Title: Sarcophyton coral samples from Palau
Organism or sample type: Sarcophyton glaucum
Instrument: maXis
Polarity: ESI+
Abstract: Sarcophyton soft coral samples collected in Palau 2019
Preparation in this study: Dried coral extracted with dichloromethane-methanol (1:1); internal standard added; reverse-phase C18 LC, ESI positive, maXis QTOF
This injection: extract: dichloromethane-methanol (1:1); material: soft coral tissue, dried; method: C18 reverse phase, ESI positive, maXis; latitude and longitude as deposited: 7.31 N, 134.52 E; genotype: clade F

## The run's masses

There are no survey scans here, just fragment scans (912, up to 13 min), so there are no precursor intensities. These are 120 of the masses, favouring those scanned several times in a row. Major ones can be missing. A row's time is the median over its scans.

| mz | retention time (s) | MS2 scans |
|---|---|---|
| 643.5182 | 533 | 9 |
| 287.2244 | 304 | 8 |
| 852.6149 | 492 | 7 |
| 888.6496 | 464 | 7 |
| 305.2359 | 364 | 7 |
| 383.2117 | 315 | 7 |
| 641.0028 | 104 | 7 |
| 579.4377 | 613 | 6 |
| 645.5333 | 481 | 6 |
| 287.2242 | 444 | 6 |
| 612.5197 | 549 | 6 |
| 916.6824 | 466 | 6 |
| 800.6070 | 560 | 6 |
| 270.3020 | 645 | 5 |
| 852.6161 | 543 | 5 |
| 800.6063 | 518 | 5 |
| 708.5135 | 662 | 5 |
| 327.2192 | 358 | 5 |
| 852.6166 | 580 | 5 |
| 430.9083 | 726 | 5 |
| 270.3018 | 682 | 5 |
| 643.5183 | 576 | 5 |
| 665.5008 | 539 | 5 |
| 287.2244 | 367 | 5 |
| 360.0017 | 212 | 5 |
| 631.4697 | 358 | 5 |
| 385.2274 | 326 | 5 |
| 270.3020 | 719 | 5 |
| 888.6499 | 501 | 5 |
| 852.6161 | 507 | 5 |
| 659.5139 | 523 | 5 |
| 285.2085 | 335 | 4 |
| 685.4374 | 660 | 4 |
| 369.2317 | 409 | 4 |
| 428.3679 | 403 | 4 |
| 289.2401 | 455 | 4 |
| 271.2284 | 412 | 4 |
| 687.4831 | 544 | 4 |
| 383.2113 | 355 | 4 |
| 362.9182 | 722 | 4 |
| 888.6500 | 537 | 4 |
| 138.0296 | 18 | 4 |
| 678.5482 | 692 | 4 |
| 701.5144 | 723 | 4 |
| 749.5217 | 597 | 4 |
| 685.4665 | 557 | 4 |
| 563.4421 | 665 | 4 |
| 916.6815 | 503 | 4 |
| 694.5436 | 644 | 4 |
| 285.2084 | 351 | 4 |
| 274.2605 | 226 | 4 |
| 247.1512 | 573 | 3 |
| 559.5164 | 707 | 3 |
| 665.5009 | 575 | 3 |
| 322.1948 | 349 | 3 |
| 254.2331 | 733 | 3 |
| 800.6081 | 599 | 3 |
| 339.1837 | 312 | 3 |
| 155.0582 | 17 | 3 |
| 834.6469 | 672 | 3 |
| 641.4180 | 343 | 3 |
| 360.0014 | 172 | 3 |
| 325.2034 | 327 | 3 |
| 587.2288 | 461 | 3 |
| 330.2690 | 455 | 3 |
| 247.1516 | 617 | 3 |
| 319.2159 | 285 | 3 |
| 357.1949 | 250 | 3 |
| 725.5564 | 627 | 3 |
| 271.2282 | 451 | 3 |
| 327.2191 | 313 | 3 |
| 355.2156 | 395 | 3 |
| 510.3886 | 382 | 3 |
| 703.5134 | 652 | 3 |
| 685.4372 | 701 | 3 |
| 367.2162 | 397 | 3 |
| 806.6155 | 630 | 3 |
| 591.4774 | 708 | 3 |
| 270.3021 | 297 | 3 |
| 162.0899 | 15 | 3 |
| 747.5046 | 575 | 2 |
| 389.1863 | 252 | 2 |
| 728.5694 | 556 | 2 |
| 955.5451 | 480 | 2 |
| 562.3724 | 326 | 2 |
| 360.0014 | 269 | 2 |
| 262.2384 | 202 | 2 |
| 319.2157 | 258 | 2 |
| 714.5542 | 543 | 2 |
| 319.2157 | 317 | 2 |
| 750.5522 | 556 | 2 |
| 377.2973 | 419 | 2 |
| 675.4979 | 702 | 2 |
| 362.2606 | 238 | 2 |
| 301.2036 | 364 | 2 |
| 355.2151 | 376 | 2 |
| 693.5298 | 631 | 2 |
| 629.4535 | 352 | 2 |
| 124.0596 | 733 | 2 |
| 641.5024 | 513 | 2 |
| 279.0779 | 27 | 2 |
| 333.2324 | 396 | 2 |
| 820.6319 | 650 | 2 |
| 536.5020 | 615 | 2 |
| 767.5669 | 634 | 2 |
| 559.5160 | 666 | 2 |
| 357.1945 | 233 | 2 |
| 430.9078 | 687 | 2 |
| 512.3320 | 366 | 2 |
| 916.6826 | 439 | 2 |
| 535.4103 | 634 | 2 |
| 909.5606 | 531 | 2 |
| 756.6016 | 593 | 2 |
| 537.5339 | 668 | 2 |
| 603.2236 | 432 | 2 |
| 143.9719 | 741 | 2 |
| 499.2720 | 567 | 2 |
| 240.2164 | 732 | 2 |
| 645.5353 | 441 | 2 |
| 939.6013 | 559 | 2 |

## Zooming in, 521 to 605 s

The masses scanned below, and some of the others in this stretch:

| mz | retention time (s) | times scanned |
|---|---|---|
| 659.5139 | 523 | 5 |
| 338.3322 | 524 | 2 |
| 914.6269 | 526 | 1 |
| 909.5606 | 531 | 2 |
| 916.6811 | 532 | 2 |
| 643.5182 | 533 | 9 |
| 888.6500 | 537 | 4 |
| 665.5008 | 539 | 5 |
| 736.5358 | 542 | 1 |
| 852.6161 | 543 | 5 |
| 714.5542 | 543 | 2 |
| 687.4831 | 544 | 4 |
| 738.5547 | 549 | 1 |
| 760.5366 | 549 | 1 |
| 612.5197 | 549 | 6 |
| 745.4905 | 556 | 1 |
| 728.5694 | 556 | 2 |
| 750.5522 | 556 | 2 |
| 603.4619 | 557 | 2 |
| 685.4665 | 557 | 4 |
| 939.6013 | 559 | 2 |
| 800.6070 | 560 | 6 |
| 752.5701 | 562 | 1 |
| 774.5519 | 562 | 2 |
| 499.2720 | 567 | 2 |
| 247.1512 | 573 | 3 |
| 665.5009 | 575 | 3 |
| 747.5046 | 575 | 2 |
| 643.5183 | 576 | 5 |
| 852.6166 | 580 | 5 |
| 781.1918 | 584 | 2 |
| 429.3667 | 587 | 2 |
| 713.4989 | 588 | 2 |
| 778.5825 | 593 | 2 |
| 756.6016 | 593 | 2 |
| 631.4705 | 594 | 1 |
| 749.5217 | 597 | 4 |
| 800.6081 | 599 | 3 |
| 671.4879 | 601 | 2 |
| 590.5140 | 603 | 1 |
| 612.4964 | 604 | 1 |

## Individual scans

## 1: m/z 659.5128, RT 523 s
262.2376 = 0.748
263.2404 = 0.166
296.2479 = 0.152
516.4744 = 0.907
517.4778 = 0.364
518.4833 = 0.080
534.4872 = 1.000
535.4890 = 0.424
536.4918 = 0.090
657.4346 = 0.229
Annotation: Ranked ion formulas (unconfirmed): C36H72N2O6P+, score 0.87. If right, neutral C36H71N2O6P, [M+H]+. If C36H72N2O6P+: assigned product ions: 534.4872 C34H64NO3+, 262.2376 C14H32NO3+. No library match.

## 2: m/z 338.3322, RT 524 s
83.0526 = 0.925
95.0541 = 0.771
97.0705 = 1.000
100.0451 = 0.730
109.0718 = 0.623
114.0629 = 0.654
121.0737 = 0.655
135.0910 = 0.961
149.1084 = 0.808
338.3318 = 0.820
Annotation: Formula: undetermined. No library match.

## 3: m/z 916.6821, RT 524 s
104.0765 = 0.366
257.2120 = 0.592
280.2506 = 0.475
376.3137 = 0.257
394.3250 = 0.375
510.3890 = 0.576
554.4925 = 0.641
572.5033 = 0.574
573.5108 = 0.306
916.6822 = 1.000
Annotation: Formula: undetermined. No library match.

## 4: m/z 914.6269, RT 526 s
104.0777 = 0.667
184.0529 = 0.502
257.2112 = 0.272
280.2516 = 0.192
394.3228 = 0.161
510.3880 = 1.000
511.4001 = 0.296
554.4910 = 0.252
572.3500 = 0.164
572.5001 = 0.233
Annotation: Formula: undetermined. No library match.

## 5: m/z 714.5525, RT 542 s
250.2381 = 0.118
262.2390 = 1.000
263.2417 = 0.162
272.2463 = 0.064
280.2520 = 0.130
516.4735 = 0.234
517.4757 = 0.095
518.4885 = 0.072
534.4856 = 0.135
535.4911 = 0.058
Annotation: Ion formula probably C40H76NO9+. This scan alone may not settle the call.

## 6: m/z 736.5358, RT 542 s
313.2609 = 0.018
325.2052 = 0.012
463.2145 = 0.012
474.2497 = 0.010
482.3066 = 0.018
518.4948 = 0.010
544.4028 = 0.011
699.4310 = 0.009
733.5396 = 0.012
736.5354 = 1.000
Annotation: Ion formula probably C40H75NNaO9+. This ion alone may not settle the call.

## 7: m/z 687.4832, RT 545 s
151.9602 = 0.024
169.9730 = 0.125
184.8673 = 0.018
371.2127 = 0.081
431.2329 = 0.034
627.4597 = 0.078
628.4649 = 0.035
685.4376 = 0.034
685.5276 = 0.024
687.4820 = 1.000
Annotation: Neutral losses: C2H4O2 to 627.4597. Formula: undetermined. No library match.

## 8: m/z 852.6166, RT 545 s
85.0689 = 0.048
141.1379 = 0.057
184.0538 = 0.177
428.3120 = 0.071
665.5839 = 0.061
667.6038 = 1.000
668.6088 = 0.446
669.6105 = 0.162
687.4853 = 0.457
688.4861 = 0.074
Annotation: Ion formula probably C48H87NO9P+. Confidence 0.52.
Peak formulas, by exact mass: 667.6038 C45H79O3+; 665.5839 C38H82O6P+; 428.3120 C20H47NO6P+

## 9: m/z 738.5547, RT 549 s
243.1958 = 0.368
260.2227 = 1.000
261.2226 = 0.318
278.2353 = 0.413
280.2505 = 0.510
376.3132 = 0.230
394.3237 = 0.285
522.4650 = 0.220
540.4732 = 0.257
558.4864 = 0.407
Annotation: Formula: undetermined. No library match.

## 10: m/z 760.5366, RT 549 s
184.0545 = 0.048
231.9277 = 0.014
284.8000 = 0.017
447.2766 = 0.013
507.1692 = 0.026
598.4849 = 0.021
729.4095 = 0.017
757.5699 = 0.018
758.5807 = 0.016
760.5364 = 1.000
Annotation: Formula: undetermined. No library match.

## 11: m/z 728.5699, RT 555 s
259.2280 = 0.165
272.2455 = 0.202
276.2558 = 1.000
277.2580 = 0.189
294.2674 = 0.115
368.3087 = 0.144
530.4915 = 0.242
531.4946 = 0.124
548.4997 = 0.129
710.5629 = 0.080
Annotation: Ion formula probably C41H78NO9+. This scan alone may not settle the call.

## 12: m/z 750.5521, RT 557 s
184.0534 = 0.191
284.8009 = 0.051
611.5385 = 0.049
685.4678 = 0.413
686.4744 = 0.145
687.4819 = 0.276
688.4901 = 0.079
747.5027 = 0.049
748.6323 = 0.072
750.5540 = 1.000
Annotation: Formula: undetermined. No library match.

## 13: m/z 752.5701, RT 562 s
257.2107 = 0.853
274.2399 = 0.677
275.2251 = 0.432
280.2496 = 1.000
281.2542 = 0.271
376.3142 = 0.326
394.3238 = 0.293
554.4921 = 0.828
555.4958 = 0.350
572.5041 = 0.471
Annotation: Neutral losses: C6H12O6 to 572.5041. Formula: undetermined. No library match.

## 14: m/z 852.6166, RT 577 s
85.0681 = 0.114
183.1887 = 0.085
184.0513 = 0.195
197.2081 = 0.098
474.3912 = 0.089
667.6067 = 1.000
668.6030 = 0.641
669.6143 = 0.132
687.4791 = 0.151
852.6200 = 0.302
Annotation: Ion formula probably C48H87NO9P+.

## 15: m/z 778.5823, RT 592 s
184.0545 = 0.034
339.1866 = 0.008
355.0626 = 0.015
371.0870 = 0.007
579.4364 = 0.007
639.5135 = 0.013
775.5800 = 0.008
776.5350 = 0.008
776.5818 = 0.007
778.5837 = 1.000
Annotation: Ion formula probably C43H81NNaO9+. This ion alone may not settle the call.

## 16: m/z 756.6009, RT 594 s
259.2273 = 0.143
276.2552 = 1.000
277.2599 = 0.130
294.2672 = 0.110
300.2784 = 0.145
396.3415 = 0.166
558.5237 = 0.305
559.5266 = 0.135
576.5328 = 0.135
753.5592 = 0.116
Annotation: Ion formula probably C43H82NO9+. This scan alone may not settle the call.

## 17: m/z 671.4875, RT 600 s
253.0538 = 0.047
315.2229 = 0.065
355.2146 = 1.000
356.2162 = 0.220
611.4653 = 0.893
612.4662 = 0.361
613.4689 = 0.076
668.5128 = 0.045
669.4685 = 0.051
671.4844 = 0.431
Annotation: Ion formula probably C39H68NaO7+.

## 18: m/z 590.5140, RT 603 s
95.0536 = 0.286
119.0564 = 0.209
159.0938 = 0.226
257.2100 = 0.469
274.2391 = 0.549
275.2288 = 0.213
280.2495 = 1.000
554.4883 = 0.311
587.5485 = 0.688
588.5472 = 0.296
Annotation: Formula: undetermined. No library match.

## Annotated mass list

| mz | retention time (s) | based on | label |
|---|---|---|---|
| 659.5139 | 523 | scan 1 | unassigned |
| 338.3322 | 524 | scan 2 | unassigned |
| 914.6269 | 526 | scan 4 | unassigned |
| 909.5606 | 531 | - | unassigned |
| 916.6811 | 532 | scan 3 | unassigned |
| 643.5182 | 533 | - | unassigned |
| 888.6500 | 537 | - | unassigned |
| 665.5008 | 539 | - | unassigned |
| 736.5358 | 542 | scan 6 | tentatively C40H75NNaO9+ |
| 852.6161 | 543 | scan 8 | tentatively C48H87NO9P+ |
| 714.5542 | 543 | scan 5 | tentatively C40H76NO9+ |
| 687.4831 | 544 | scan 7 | unassigned |
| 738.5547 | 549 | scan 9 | unassigned |
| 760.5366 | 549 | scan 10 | unassigned |
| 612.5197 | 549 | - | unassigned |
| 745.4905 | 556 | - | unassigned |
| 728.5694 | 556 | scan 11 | tentatively C41H78NO9+ |
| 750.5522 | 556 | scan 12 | unassigned |
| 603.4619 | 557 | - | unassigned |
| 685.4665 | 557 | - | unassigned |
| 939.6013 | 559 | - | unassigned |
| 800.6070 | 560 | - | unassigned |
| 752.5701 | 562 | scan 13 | unassigned |
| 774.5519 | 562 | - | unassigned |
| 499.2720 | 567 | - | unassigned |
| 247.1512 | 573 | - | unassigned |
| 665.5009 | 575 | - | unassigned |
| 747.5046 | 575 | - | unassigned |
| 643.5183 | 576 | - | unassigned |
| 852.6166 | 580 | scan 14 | tentatively C48H87NO9P+ |
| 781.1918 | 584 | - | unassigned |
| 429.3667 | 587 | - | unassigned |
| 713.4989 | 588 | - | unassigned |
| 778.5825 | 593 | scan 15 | tentatively C43H81NNaO9+ |
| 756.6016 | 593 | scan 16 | tentatively C43H82NO9+ |
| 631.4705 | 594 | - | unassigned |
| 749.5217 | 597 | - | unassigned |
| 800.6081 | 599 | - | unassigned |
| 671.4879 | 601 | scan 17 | tentatively C39H68NaO7+ |
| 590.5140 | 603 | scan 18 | unassigned |
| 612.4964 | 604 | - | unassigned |